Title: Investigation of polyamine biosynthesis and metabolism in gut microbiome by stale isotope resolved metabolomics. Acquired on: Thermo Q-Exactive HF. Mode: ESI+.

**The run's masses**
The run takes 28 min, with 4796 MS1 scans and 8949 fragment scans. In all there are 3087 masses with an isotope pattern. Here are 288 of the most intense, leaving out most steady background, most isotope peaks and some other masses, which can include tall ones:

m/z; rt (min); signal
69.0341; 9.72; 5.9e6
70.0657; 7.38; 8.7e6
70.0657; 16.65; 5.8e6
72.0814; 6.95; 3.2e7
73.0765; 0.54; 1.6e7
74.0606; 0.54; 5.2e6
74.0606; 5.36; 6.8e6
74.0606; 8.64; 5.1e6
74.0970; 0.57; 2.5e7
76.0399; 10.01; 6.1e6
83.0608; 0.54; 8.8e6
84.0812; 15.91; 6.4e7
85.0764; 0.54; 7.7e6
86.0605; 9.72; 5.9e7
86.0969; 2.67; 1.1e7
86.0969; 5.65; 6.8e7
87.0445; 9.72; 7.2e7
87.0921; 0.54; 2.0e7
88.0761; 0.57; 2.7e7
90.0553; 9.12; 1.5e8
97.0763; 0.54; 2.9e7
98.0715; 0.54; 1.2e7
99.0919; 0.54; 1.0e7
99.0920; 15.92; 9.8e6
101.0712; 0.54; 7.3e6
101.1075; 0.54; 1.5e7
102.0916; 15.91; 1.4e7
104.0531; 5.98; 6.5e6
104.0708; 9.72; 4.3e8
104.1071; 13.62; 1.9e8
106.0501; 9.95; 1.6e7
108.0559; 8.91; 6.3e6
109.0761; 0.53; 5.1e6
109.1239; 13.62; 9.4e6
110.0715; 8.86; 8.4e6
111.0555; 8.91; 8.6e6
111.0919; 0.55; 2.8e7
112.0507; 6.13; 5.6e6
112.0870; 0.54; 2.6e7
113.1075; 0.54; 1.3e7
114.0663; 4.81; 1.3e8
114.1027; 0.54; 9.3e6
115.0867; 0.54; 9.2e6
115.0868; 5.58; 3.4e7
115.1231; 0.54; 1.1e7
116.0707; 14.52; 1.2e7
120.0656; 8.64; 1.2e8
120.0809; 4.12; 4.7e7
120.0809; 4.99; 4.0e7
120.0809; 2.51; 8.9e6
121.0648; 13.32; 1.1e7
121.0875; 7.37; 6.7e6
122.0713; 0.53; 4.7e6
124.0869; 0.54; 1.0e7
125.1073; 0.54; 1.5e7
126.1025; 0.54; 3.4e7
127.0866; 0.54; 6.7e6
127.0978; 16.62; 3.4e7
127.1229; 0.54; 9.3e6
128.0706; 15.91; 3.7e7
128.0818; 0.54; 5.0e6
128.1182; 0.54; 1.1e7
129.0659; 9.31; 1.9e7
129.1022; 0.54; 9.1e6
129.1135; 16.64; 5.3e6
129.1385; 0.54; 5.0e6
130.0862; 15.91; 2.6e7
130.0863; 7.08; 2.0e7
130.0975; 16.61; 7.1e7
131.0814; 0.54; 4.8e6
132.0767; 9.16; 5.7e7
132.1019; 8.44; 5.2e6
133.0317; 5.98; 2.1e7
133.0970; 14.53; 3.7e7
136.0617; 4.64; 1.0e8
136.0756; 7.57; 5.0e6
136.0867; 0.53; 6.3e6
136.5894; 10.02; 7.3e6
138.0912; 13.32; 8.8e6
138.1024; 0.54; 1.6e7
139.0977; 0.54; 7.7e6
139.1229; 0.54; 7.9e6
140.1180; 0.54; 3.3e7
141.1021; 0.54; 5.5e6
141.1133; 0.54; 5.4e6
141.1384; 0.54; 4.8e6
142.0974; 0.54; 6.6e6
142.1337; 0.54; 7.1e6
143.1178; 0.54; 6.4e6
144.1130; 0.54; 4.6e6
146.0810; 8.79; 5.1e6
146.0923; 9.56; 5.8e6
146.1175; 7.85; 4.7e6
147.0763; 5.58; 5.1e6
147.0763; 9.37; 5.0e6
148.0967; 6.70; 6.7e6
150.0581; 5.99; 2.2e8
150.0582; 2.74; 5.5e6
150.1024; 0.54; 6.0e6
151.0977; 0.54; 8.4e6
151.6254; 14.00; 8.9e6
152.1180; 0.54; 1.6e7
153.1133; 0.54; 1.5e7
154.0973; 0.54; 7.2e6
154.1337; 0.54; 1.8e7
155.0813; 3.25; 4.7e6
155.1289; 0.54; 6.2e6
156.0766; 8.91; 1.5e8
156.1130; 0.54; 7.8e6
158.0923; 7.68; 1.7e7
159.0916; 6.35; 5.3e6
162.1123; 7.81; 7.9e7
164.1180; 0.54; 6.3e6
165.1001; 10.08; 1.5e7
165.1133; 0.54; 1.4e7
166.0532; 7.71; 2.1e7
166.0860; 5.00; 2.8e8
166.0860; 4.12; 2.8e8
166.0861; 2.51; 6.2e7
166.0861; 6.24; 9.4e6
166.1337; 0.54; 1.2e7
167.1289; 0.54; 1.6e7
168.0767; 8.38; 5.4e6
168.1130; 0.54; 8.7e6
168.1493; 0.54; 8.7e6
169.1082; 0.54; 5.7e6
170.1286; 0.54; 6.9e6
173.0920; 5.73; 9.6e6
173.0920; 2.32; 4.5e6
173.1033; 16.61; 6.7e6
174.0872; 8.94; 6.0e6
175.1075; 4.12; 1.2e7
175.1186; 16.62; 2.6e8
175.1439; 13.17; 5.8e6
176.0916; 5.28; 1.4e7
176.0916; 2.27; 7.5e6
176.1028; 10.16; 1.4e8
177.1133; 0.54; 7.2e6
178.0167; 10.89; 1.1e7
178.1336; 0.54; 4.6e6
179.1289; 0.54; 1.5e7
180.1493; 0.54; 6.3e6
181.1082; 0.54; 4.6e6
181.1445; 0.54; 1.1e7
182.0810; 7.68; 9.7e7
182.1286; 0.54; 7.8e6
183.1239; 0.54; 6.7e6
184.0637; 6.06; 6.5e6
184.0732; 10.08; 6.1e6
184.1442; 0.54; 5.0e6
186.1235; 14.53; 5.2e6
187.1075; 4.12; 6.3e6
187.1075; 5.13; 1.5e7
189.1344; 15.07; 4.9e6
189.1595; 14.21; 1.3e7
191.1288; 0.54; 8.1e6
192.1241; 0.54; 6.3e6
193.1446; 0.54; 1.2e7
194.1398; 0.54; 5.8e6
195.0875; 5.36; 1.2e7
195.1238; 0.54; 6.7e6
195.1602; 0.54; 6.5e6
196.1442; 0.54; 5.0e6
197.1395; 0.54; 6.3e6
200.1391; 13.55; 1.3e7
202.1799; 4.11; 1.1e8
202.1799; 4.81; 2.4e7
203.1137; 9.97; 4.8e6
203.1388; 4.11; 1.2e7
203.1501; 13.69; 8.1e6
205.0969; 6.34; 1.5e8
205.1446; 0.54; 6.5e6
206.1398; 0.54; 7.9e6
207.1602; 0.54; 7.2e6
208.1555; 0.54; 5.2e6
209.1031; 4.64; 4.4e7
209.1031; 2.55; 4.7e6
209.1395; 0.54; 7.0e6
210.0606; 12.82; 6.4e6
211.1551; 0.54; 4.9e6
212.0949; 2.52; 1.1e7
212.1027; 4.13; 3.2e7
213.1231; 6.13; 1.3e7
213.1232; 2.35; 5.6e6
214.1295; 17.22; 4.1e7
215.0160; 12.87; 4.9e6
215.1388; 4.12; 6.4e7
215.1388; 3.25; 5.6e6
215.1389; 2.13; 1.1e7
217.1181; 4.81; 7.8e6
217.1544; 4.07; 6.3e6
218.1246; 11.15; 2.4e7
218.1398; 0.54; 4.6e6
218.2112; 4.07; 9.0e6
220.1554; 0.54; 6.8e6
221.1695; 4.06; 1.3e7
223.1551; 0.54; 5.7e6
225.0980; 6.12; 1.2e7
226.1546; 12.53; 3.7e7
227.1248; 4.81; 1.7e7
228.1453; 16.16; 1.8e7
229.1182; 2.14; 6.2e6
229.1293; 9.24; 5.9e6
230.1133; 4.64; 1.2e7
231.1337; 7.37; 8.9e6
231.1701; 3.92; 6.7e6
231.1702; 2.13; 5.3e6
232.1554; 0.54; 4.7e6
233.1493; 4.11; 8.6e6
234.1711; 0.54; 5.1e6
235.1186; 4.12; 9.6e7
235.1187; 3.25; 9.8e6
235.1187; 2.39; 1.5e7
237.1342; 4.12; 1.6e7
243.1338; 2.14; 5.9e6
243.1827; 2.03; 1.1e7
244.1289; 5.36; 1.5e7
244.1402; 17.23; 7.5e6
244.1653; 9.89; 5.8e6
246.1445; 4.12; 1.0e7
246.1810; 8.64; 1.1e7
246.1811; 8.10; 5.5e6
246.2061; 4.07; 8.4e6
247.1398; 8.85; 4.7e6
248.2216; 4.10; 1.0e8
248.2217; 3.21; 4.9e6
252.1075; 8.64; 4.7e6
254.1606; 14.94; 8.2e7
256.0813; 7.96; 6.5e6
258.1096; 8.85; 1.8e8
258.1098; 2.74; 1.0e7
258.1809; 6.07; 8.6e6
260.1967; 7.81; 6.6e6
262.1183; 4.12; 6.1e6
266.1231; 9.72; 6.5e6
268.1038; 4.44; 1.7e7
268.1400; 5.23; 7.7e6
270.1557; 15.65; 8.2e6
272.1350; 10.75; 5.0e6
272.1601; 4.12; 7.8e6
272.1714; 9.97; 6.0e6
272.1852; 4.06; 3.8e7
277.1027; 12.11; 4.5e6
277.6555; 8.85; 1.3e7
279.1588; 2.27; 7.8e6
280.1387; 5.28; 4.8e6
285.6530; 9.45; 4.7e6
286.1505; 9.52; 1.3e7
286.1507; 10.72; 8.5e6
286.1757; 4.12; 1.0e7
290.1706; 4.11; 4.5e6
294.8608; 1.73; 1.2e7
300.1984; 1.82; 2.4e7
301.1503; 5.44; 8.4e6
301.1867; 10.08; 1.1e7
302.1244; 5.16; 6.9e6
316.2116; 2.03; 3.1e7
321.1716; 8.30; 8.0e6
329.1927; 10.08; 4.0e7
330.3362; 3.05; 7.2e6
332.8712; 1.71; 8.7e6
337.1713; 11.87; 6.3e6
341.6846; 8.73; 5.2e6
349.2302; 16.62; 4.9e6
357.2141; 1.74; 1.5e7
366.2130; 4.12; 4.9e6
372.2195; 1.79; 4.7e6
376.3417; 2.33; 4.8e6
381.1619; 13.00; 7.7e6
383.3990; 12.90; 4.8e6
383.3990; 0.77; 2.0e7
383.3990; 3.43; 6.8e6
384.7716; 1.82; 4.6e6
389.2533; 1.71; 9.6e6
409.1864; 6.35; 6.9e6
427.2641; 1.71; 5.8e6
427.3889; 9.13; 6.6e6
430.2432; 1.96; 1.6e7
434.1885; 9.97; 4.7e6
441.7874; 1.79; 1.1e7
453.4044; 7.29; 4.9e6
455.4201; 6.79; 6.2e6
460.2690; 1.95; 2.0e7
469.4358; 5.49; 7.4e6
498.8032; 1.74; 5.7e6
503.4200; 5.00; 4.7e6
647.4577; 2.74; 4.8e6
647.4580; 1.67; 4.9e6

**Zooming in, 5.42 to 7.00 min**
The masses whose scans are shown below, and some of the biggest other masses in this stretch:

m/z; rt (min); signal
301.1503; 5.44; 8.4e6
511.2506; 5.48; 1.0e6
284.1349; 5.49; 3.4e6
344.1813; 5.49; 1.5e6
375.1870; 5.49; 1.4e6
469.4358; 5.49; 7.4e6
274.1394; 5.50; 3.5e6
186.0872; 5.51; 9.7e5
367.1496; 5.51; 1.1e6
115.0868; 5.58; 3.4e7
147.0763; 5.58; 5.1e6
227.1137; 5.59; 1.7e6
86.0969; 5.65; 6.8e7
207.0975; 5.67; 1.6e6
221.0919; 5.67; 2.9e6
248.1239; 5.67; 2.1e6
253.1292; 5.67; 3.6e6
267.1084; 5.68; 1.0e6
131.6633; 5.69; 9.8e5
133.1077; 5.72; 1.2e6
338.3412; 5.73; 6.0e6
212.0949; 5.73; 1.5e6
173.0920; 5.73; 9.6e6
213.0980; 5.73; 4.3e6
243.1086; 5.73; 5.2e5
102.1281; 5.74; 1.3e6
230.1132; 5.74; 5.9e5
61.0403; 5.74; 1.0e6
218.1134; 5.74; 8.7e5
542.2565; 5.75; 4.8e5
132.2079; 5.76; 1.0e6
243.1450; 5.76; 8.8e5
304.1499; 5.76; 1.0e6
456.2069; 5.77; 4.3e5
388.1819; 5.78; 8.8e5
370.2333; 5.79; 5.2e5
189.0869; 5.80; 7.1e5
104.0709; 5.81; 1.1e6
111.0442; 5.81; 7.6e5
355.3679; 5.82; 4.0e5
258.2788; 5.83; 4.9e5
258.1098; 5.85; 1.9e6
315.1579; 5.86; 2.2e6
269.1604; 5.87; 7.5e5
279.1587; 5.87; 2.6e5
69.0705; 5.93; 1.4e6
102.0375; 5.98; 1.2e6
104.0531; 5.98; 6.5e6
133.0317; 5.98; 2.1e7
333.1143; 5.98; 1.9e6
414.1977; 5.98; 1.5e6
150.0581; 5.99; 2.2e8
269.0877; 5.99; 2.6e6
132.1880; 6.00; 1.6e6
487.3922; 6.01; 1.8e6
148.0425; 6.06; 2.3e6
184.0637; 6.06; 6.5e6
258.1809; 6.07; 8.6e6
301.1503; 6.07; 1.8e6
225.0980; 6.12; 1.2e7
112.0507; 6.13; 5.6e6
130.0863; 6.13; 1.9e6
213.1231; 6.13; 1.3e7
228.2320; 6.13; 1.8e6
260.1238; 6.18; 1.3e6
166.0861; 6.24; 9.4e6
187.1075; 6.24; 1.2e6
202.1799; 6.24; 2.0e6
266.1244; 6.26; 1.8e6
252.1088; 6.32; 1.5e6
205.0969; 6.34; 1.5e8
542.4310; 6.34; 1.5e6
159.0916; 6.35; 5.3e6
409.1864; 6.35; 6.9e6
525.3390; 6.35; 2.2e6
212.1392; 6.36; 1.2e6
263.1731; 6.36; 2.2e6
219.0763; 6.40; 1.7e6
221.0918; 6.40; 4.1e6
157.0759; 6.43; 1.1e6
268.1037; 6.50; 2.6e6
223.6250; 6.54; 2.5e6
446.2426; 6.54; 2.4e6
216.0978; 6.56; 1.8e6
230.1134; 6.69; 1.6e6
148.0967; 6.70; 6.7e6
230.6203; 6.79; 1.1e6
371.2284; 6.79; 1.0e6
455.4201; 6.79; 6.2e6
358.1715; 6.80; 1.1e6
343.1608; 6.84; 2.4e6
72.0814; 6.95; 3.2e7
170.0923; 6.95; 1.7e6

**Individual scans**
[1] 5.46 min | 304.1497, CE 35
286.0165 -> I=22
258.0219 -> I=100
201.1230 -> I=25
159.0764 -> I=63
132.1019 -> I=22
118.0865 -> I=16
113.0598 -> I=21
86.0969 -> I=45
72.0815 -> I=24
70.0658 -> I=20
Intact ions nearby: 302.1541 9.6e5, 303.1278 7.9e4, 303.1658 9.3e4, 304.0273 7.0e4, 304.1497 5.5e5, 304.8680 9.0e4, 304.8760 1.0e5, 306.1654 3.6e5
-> C12H22N3O6+; most likely C12H21N3O6 as [M+H]+. No structure assigned.
Peak formulas, by exact mass:
  m/z 201.1230 C9H17N2O3+
  m/z 159.0764 C6H11N2O3+
  m/z 132.1019 C6H14NO2+
  m/z 118.0865 C5H12NO2+
  m/z 113.0598 C6H9O2+
  m/z 86.0969 C5H12N+
  m/z 72.0815 C4H10N+
  m/z 70.0658 C4H8N+

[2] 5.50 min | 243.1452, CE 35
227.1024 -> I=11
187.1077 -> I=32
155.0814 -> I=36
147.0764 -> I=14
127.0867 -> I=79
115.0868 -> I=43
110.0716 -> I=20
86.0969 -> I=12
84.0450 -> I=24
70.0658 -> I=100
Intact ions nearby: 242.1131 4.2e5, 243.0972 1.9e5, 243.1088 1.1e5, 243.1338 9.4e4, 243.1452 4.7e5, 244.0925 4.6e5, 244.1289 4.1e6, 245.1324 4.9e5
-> C10H19N4O3+; most likely C10H18N4O3 as [M+H]+. No structure assigned.
Peak formulas, by exact mass:
  m/z 187.1077 C8H15N2O3+ (C2H4N2 lost)
  m/z 155.0814 C7H11N2O2+ (C3H8N2O lost)
  m/z 147.0764 C5H11N2O3+ (C5H8N2 lost)
  m/z 127.0867 C6H11N2O+
  m/z 115.0868 C5H11N2O+
  m/z 110.0716 C5H8N3+
  m/z 86.0969 C5H12N+
  m/z 84.0450 C4H6NO+
  m/z 70.0658 C4H8N+

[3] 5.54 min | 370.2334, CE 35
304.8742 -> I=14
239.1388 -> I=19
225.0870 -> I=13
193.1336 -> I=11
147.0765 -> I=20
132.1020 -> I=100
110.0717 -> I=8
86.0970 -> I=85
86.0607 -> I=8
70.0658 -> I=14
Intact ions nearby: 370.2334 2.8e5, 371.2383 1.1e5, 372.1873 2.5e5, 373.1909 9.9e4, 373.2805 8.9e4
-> Best ion formula, uncertain: C18H32N3O5+.
Peak formulas, by exact mass:
  m/z 239.1388 C12H19N2O3+
  m/z 225.0870 C10H13N2O4+
  m/z 193.1336 C11H17N2O+
  m/z 147.0765 C5H11N2O3+
  m/z 132.1020 C6H14NO2+
  m/z 110.0717 C5H8N3+
  m/z 86.0970 C5H12N+
  m/z 86.0607 C4H8NO+
  m/z 70.0658 C4H8N+

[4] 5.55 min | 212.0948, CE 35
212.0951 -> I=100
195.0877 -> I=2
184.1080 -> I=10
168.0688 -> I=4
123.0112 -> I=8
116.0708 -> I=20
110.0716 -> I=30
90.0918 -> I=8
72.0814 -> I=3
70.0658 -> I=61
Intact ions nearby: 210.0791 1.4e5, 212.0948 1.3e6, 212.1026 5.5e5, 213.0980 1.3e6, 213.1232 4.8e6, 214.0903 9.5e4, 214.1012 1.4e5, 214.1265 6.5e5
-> By mass alone: 110.0716 C5H8N3+, 90.0918 C4H12NO+, 70.0658 C4H8N+. Commonly read as 110.0716 (histidine immonium), 70.0658 (proline immonium), though other structures fit. Formula: undetermined. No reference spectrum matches.

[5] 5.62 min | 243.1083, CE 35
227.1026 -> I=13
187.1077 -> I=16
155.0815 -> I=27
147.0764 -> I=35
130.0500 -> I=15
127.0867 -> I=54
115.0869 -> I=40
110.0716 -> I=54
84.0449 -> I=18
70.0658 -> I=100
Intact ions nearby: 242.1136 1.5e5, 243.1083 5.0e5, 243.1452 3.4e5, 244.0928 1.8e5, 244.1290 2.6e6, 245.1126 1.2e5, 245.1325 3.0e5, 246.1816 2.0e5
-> Composition C9H15N4O4+; not identified further. Likely class: Carboxylic acids and derivatives.
Peak formulas, by exact mass:
  m/z 187.1077 C8H15N2O3+ (CN2O lost)
  m/z 155.0815 C7H11N2O2+ (C2H4N2O2 lost)
  m/z 147.0764 C5H11N2O3+ (C4H4N2O lost)
  m/z 130.0500 C5H8NO3+
  m/z 127.0867 C6H11N2O+
  m/z 115.0869 C5H11N2O+
  m/z 110.0716 C5H8N3+
  m/z 84.0449 C4H6NO+
  m/z 70.0658 C4H8N+

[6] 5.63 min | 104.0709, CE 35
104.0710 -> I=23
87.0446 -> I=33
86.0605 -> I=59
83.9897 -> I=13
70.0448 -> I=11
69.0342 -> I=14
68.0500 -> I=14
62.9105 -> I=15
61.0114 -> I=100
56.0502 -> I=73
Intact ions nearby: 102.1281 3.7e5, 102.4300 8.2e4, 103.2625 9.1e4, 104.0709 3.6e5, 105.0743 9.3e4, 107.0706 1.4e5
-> Precursor loses NH3 to 87.0446, H2O to 86.0605, H2O + NH3 to 69.0342, 2 H2O to 68.0500. By mass alone: 87.0446 C4H7O2+, 86.0605 C4H8NO+, 56.0502 C3H6N+. Formula: undetermined. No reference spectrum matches.

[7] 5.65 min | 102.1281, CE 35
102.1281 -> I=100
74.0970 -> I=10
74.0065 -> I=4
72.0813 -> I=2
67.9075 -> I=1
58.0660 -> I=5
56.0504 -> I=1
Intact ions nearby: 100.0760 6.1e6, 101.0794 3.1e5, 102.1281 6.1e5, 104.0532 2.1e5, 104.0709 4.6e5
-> [M+H]+ of C6H15N; best candidate, uncertain: Triethylamine, CCN(CC)CC. Likely class: Organonitrogen compounds.
Possible structures for C6H15N [M+H]+ (probability):
  Triethylamine, CCN(CC)CC (0.53)
  not listed (0.47)
Peak formulas, by exact mass:
  m/z 102.1281 C6H16N+ (precursor)
  m/z 74.0970 C4H12N+ (C2H4 lost)
  m/z 72.0813 C4H10N+ (C2H6 lost)
  m/z 58.0660 C3H8N+ (C3H8 lost)

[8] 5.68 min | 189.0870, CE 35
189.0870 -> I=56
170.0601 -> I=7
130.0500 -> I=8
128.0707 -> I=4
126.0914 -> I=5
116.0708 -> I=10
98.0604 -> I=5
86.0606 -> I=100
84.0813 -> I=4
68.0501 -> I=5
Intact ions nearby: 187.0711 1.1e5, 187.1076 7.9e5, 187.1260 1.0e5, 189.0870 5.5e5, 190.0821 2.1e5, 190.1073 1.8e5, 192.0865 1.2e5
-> Composition C7H13N2O4+; not identified further. Likely class: Carboxylic acids and derivatives.
Peak formulas, by exact mass:
  m/z 189.0870 C7H13N2O4+ (precursor)
  m/z 130.0500 C5H8NO3+ (C2H5NO lost)
  m/z 128.0707 C6H10NO2+ (CH3NO2 lost)
  m/z 116.0708 C5H10NO2+ (C2H3NO2 lost)
  m/z 98.0604 C5H8NO+ (C2H5NO3 lost)
  m/z 86.0606 C4H8NO+
  m/z 68.0501 C4H6N+

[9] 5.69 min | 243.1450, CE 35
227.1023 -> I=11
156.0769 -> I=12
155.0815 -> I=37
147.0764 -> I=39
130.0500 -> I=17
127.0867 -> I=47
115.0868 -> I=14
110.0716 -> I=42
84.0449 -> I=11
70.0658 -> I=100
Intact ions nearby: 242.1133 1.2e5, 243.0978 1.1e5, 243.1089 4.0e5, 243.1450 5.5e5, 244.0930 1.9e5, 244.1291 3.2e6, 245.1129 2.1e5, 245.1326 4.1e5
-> C10H19N4O3+; most likely C10H18N4O3 as [M+H]+. No structure assigned.
Peak formulas, by exact mass:
  m/z 156.0769 C6H10N3O2+ (C4H9NO lost)
  m/z 155.0815 C7H11N2O2+ (C3H8N2O lost)
  m/z 147.0764 C5H11N2O3+ (C5H8N2 lost)
  m/z 130.0500 C5H8NO3+
  m/z 127.0867 C6H11N2O+
  m/z 115.0868 C5H11N2O+
  m/z 110.0716 C5H8N3+
  m/z 84.0449 C4H6NO+
  m/z 70.0658 C4H8N+

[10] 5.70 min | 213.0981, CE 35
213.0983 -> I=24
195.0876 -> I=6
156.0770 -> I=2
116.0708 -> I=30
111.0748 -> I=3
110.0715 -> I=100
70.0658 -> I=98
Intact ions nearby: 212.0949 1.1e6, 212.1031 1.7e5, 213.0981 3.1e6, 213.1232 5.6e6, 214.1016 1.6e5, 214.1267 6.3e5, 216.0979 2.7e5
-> C8H13N4O3+; most likely C8H12N4O3 as [M+H]+. No structure assigned. Likely class: Carboxylic acids and derivatives. The spectrum may be mixed.
Possible structures for C8H12N4O3 [M+H]+ (probability):
  Histidylglycine, NC(Cc1c[nH]cn1)C(=O)NCC(=O)O (0.09)
  Gly-his, NCC(=O)NC(Cc1cnc[nH]1)C(=O)O (0.07)
  not listed (0.84)
Peak formulas, by exact mass:
  m/z 213.0983 C8H13N4O3+ (precursor)
  m/z 195.0876 C8H11N4O2+ (H2O lost)
  m/z 116.0708 C5H10NO2+ (C3H3N3O lost)
  m/z 110.0715 C5H8N3+
  m/z 70.0658 C4H8N+

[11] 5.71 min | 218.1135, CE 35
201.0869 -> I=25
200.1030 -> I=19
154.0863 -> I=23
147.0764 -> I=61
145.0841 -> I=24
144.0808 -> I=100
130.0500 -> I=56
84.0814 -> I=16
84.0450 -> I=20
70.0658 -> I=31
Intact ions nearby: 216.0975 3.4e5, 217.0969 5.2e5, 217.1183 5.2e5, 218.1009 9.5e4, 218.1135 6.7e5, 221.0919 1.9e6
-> C8H16N3O4+; most likely C8H15N3O4 as [M+H]+. No structure assigned.
Peak formulas, by exact mass:
  m/z 201.0869 C8H13N2O4+ (NH3 lost)
  m/z 200.1030 C8H14N3O3+ (H2O lost)
  m/z 147.0764 C5H11N2O3+ (C3H5NO lost)
  m/z 130.0500 C5H8NO3+ (C3H8N2O lost)
  m/z 84.0814 C5H10N+
  m/z 84.0450 C4H6NO+
  m/z 70.0658 C4H8N+

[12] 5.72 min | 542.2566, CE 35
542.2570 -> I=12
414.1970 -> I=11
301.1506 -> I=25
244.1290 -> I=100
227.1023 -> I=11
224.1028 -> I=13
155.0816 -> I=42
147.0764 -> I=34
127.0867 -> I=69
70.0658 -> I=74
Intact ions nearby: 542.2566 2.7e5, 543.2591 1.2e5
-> C22H36N7O9+; most likely C22H35N7O9 as [M+H]+. No structure assigned. Likely class: Polypeptides.
Peak formulas, by exact mass:
  m/z 542.2570 C22H36N7O9+ (precursor)
  m/z 414.1970 C12H28N7O9+
  m/z 244.1290 C10H18N3O4+
  m/z 227.1023 C10H15N2O4+
  m/z 224.1028 C10H14N3O3+
  m/z 155.0816 C7H11N2O2+
  m/z 147.0764 C5H11N2O3+
  m/z 127.0867 C6H11N2O+
  m/z 70.0658 C4H8N+

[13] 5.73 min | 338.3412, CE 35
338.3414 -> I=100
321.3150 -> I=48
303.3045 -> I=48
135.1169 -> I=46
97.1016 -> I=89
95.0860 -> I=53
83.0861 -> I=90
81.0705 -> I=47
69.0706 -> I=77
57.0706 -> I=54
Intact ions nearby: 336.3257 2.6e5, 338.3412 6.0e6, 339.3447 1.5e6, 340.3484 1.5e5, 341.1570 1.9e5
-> C22H44NO+; most likely C22H43NO as [M+H]+. No structure assigned. Likely class: Fatty Acyls.
Peak formulas, by exact mass:
  m/z 338.3414 C22H44NO+ (precursor)
  m/z 321.3150 C22H41O+ (NH3 lost)
  m/z 303.3045 C22H39+ (H2O + NH3 lost)
  m/z 135.1169 C10H15+
  m/z 97.1016 C7H13+
  m/z 95.0860 C7H11+
  m/z 83.0861 C6H11+
  m/z 81.0705 C6H9+
  m/z 69.0706 C5H9+
  m/z 57.0706 C4H9+

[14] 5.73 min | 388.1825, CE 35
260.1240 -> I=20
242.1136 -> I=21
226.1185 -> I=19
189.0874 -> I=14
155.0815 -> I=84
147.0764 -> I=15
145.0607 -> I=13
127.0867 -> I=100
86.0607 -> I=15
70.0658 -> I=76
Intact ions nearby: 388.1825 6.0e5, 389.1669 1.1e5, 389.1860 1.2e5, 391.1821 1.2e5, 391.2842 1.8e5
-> C15H26N5O7+; most likely C15H25N5O7 as [M+H]+. No structure assigned. Likely class: Polypeptides.
Peak formulas, by exact mass:
  m/z 260.1240 C10H18N3O5+
  m/z 242.1136 C10H16N3O4+
  m/z 226.1185 C10H16N3O3+
  m/z 189.0874 C7H13N2O4+
  m/z 155.0815 C7H11N2O2+
  m/z 147.0764 C5H11N2O3+
  m/z 145.0607 C5H9N2O3+
  m/z 127.0867 C6H11N2O+
  m/z 86.0607 C4H8NO+
  m/z 70.0658 C4H8N+

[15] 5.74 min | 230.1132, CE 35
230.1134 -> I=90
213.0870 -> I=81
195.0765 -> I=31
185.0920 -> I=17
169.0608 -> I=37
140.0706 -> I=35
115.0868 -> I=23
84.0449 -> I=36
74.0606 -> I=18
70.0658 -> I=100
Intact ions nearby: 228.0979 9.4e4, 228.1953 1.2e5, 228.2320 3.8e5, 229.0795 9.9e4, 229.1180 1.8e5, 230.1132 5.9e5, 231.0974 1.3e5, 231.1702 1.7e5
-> C9H16N3O4+; most likely C9H15N3O4 as [M+H]+. No structure assigned. A better scan would help confirm this.
Possible structures for C9H15N3O4 [M+H]+ (probability):
  prolylasparagine, NC(=O)CC(NC(=O)C1CCCN1)C(=O)O (0.39)
  not listed (0.61)
Peak formulas, by exact mass:
  m/z 230.1134 C9H16N3O4+ (precursor)
  m/z 213.0870 C9H13N2O4+ (NH3 lost)
  m/z 195.0765 C9H11N2O3+ (H2O + NH3 lost)
  m/z 185.0920 C8H13N2O3+ (CH3NO lost)
  m/z 169.0608 C7H9N2O3+ (C2H7NO lost)
  m/z 140.0706 C7H10NO2+ (C2H6N2O2 lost)
  m/z 115.0868 C5H11N2O+
  m/z 84.0449 C4H6NO+
  m/z 74.0606 C3H8NO+
  m/z 70.0658 C4H8N+

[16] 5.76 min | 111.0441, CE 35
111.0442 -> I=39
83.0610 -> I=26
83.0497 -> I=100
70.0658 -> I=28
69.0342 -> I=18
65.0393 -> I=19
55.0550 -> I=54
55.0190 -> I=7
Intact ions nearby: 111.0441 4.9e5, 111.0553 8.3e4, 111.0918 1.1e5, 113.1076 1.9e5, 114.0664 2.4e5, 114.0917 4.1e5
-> Precursor loses CO to 83.0497, C2H2O to 69.0342, CH2O2 to 65.0393. By mass alone: 83.0497 C5H7O+, 69.0342 C4H5O+, 65.0393 C5H5+, 55.0550 C4H7+. Formula: undetermined. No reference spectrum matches.

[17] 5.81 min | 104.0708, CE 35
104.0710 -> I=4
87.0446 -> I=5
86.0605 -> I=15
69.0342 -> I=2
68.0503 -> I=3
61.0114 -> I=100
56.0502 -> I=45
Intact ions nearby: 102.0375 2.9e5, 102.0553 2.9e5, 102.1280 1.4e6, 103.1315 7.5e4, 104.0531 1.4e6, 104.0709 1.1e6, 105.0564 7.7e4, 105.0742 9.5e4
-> C4H10NO2+; most likely C4H9NO2 as [M+H]+. No structure assigned. Much of the strong signal is not assigned to this ion. The spectrum may be mixed.

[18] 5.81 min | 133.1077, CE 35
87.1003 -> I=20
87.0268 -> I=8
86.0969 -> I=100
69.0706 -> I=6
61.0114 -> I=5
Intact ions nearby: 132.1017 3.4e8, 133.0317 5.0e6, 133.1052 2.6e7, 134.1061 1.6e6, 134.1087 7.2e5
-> Formula: undetermined. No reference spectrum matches.

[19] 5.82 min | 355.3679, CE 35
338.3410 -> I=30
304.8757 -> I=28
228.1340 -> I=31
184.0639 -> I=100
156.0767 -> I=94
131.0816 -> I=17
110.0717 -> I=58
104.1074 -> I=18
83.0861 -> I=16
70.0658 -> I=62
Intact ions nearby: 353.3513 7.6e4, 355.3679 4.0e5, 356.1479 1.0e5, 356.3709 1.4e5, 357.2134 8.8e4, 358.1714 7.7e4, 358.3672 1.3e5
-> Best ion formula, uncertain: C22H47N2O+. A better scan would help confirm this.

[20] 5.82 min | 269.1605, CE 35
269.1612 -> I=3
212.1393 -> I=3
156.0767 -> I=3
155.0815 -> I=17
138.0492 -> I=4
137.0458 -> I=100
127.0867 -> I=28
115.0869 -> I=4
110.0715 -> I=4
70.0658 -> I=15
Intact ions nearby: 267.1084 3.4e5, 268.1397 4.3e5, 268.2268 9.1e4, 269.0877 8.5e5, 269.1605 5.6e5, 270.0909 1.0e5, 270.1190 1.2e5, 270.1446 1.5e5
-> [M+H]+ of C12H20N4O3; a weak lead is NCC(=O)N1CCCC1C(=O)N1CCCC1C(N)=O or something close to it. The spectrum may be mixed.
Peak formulas, by exact mass:
  m/z 269.1612 C12H21N4O3+ (precursor)
  m/z 155.0815 C7H11N2O2+
  m/z 137.0458 C5H5N4O+
  m/z 127.0867 C6H11N2O+
  m/z 110.0715 C5H8N3+
  m/z 70.0658 C4H8N+

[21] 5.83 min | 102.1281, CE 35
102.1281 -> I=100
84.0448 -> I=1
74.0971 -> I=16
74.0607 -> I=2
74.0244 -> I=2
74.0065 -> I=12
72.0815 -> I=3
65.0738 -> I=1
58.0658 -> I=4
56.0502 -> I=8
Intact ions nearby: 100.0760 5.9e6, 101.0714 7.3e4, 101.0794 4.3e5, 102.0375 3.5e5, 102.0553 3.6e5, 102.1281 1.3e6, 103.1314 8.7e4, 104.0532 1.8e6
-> Likely Triethylamine, CCN(CC)CC (C6H15N, [M+H]+).

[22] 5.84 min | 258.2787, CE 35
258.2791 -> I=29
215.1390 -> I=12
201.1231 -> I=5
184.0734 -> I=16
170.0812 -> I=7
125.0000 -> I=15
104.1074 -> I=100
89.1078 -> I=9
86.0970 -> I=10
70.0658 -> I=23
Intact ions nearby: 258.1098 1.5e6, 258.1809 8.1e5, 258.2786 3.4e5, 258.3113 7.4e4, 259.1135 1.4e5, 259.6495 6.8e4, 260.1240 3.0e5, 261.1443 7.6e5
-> Best ion formula, uncertain: C16H36NO+. The spectrum may be mixed.
Peak formulas, by exact mass:
  m/z 258.2791 C16H36NO+ (precursor)
  m/z 104.1074 C5H14NO+
  m/z 86.0970 C5H12N+
  m/z 70.0658 C4H8N+

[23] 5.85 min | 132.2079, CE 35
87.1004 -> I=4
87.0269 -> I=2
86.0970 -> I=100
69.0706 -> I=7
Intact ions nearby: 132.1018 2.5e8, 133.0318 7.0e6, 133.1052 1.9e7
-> Formula: undetermined. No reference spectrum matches. The spectrum may be mixed.

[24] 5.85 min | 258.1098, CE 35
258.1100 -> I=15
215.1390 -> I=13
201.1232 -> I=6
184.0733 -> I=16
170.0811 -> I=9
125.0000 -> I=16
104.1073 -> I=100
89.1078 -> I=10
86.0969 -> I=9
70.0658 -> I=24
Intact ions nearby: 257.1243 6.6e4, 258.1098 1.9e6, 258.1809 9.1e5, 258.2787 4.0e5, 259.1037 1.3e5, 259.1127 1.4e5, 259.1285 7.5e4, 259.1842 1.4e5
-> Formula candidates: C8H21NO6P+ 0.87. If right, neutral C8H20NO6P, [M+H]+. If C8H21NO6P+: peaks explained: 184.0733 C5H15NO4P+, 170.0811 C8H12NO3+, 125.0000 C2H6O4P+, 104.1073 C5H14NO+, 86.0969 C5H12N+, 70.0658 C4H8N+. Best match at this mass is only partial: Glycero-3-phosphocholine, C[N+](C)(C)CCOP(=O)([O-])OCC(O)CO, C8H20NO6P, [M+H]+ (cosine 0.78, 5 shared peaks).

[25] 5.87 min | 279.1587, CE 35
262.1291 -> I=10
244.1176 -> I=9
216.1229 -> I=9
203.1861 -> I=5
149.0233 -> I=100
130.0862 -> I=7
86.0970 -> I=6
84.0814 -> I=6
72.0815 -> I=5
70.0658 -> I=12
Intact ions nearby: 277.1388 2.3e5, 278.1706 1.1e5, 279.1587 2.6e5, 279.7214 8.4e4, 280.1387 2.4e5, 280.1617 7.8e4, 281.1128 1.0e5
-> By mass alone: 130.0862 C6H12NO2+, 86.0970 C5H12N+, 84.0814 C5H10N+, 72.0815 C4H10N+, 70.0658 C4H8N+. Formula: undetermined. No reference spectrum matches.

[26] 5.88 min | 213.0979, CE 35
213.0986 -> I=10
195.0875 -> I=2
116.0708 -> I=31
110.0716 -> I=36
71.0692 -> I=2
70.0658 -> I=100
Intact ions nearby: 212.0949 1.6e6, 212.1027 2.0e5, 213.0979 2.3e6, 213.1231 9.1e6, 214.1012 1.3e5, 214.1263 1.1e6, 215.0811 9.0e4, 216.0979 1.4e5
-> Best ion formula, uncertain: C7H18NO4S+. The selected precursor is its M+1 isotope peak. The spectrum may be mixed.

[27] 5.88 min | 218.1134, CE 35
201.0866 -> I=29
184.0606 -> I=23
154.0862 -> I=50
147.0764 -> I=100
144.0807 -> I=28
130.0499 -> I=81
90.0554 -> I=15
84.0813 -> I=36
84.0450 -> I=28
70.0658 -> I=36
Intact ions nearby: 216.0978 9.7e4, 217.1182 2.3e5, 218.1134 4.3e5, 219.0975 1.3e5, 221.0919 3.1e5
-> [M+H]+ of C8H15N3O4; a weak lead is Alanyl-l-glutamine, CC(N)C(=O)NC(CCC(N)=O)C(=O)O or something close to it. Likely class: Carboxylic acids and derivatives.
Peak formulas, by exact mass:
  m/z 201.0866 C8H13N2O4+ (NH3 lost)
  m/z 147.0764 C5H11N2O3+ (C3H5NO lost)
  m/z 130.0499 C5H8NO3+ (C3H8N2O lost)
  m/z 90.0554 C3H8NO2+
  m/z 84.0813 C5H10N+
  m/z 84.0450 C4H6NO+
  m/z 70.0658 C4H8N+

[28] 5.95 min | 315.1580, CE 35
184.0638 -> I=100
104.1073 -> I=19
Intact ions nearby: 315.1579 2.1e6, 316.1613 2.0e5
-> By mass alone: 104.1073 C5H14NO+. Commonly read as 104.1073 (choline), though other structures fit. Formula candidates: C13H24N4O3P+ 0.25. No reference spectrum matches.

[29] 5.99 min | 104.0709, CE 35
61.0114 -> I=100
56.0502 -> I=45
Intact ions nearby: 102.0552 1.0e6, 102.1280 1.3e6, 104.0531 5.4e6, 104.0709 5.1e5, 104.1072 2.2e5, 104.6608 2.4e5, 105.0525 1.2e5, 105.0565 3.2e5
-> C4H10NO2+; most likely C4H9NO2 as [M+H]+. No structure assigned. Much of the strong signal is not assigned to this ion. The spectrum may be mixed.

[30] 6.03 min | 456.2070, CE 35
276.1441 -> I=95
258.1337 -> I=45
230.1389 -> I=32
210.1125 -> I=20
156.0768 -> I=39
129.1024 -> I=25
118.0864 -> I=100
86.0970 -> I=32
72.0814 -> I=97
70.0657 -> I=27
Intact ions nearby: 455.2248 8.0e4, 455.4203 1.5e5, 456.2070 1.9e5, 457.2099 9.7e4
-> Precursor loses C6H12O6 to 276.1441. By mass alone: 156.0768 C6H10N3O2+, 129.1024 C6H13N2O+, 118.0864 C5H12NO2+, 86.0970 C5H12N+, 72.0814 C4H10N+, 70.0657 C4H8N+. Commonly read as 86.0970 (leucine or isoleucine immonium), 70.0657 (proline immonium), though other structures fit. Formula: undetermined. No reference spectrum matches.

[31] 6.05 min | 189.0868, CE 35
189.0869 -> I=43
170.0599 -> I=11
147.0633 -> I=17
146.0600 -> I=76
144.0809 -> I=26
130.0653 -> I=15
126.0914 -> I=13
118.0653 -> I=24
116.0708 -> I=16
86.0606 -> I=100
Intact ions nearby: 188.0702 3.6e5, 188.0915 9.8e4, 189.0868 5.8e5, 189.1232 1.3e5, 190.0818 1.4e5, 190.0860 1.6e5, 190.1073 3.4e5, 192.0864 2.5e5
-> Composition C7H13N2O4+; not identified further. May be an in-source fragment.

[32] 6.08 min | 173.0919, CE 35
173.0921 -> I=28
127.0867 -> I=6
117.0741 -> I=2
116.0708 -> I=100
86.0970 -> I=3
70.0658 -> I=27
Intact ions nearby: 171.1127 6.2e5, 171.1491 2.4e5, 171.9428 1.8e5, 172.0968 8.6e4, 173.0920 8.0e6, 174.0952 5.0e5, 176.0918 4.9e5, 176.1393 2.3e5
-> Glycyl-L-proline, NCC(=O)N1CCCC1C(=O)O or a close isomer (C7H12N2O3, [M+H]+). Likely class: Carboxylic acids and derivatives.
Peak formulas, by exact mass:
  m/z 173.0921 C7H13N2O3+ (precursor)
  m/z 127.0867 C6H11N2O+ (CH2O2 lost)
  m/z 116.0708 C5H10NO2+ (C2H3NO lost)
  m/z 70.0658 C4H8N+

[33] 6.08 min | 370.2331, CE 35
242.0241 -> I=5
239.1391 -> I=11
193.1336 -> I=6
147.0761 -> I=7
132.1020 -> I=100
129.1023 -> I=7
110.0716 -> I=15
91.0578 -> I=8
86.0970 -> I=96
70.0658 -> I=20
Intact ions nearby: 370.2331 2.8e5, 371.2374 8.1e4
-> Best ion formula, uncertain: C18H32N3O5+.
Peak formulas, by exact mass:
  m/z 239.1391 C12H19N2O3+
  m/z 193.1336 C11H17N2O+
  m/z 147.0761 C5H11N2O3+
  m/z 132.1020 C6H14NO2+
  m/z 129.1023 C6H13N2O+
  m/z 110.0716 C5H8N3+
  m/z 86.0970 C5H12N+
  m/z 70.0658 C4H8N+

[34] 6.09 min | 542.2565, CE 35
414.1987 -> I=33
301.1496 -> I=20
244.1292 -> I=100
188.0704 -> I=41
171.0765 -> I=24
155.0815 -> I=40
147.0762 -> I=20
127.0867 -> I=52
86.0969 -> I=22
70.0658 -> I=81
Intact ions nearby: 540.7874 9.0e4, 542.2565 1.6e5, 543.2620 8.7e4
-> By mass alone: 171.0765 C7H11N2O3+, 147.0762 C5H11N2O3+, 127.0867 C6H11N2O+, 86.0969 C5H12N+, 70.0658 C4H8N+. Commonly read as 86.0969 (leucine or isoleucine immonium), 70.0658 (proline immonium), though other structures fit. Formula: undetermined. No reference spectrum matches.

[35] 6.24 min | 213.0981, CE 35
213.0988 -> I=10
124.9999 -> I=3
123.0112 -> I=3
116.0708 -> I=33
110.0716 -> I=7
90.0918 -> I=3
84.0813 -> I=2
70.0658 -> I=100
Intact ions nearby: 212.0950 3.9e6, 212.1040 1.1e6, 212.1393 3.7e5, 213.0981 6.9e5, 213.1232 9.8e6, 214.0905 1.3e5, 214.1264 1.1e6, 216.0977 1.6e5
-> Best ion formula, uncertain: C7H18NO4S+. The selected precursor is its M+1 isotope peak. The spectrum may be mixed.

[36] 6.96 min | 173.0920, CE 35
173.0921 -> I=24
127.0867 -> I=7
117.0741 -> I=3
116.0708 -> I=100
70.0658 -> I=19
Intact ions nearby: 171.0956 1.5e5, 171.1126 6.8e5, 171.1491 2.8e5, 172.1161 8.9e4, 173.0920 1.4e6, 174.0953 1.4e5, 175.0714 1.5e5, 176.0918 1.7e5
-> Glycyl-L-proline, NCC(=O)N1CCCC1C(=O)O or a close isomer (C7H12N2O3, [M+H]+). Likely class: Carboxylic acids and derivatives.
Peak formulas, by exact mass:
  m/z 173.0921 C7H13N2O3+ (precursor)
  m/z 127.0867 C6H11N2O+ (CH2O2 lost)
  m/z 116.0708 C5H10NO2+ (C2H3NO lost)
  m/z 70.0658 C4H8N+

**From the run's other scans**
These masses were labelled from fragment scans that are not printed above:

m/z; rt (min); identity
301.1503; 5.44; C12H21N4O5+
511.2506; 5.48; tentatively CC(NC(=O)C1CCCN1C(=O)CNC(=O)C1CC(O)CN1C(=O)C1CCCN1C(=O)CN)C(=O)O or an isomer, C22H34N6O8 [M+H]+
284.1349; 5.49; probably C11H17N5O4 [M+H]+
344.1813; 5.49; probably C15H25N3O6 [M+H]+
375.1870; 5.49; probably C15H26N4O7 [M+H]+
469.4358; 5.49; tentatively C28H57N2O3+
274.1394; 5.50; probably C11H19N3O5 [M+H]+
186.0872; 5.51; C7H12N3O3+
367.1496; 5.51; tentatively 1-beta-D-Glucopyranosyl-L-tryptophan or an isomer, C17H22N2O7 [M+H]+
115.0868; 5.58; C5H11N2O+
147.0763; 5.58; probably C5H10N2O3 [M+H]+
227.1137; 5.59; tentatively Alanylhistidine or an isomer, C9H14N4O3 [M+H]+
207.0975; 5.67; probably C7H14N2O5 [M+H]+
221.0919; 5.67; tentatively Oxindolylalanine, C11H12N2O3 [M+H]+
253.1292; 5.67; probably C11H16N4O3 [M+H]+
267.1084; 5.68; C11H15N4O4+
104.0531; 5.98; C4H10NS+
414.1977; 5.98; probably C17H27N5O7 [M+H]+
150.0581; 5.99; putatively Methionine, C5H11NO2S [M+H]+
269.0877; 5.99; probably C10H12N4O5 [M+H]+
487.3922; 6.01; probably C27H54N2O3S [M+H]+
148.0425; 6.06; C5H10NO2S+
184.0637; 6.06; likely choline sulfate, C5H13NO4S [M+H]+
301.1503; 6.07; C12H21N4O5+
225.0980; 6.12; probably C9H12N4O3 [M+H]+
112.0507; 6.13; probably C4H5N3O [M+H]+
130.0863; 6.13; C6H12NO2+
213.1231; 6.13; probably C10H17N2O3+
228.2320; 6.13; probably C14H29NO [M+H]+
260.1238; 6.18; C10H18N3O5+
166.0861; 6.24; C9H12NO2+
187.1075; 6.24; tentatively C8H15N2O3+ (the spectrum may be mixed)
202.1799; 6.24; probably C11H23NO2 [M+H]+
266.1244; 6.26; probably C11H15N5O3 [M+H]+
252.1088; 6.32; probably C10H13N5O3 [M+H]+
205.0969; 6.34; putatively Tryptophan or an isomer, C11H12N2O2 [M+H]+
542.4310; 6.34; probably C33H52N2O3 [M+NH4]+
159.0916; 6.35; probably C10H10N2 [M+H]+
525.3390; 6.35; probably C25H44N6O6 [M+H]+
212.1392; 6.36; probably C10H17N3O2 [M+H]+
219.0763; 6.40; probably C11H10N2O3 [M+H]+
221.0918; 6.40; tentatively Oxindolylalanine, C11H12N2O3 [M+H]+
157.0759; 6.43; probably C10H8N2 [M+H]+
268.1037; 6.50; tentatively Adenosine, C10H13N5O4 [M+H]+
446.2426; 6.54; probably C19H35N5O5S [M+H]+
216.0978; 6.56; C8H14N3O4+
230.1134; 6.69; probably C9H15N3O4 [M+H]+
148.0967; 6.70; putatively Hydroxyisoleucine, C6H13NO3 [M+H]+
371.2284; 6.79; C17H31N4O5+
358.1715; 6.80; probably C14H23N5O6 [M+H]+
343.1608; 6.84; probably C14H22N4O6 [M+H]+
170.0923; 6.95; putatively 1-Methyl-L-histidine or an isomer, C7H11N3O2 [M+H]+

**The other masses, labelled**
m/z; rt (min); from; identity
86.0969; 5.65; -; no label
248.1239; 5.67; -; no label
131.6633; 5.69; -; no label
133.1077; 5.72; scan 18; no label
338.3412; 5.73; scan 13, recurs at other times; probably C22H43NO [M+H]+ (perhaps background, or a peak's tail)
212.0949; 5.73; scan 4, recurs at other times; no label (perhaps background, or a peak's tail)
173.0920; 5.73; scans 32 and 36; Glycyl-L-proline or an isomer, C7H12N2O3 [M+H]+
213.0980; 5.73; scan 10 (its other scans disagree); probably C8H12N4O3 [M+H]+ (the spectrum may be mixed)
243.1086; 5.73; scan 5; C9H15N4O4+
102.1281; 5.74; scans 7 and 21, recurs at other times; likely Triethylamine, C6H15N [M+H]+, usually a lab contaminant (perhaps background, or a peak's tail)
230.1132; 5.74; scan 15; probably C9H15N3O4 [M+H]+
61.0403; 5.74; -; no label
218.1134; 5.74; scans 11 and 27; tentatively Alanyl-l-glutamine or an isomer, C8H15N3O4 [M+H]+
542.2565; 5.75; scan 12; probably C22H35N7O9 [M+H]+
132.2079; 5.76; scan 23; no label
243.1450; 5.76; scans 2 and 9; probably C10H18N4O3 [M+H]+
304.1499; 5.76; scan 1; probably C12H21N3O6 [M+H]+
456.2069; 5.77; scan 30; no label
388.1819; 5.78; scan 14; probably C15H25N5O7 [M+H]+
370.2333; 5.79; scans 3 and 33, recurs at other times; tentatively C18H32N3O5+ (perhaps background, or a peak's tail)
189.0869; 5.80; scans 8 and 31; C7H13N2O4+
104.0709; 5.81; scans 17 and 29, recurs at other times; probably C4H9NO2 [M+H]+ (the spectrum may be mixed) (perhaps background, or a peak's tail)
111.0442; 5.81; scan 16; no label
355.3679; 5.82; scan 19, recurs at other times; tentatively C22H47N2O+ (perhaps background, or a peak's tail)
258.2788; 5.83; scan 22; tentatively C16H36NO+ (the spectrum may be mixed)
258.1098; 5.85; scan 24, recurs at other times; no label (perhaps background, or a peak's tail)
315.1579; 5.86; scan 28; no label
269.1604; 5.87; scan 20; tentatively NCC(=O)N1CCCC1C(=O)N1CCCC1C(N)=O or an isomer, C12H20N4O3 [M+H]+ (the spectrum may be mixed)
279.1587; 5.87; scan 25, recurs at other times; no label (perhaps background, or a peak's tail)
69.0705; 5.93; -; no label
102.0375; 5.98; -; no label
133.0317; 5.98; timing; probably [M+H-NH3]+ of the molecule that gives 150.0581 (putatively Methionine)
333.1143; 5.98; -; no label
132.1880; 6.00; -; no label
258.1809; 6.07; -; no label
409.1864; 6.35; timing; probably [2M+H]+ of the molecule that gives 205.0969 (putatively Tryptophan or an isomer)
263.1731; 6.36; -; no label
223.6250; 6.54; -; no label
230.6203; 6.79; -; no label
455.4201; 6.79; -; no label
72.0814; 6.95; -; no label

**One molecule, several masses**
- At 5.99 min, 2 masses probably come from one molecule, putatively Methionine (C5H11NO2S): 150.0581 [M+H]+ and 133.0317 [M+H-NH3]+.
- At 6.34 min, 2 masses probably come from one molecule, putatively Tryptophan or an isomer (C11H12N2O2): 205.0969 [M+H]+ and 409.1864 [2M+H]+.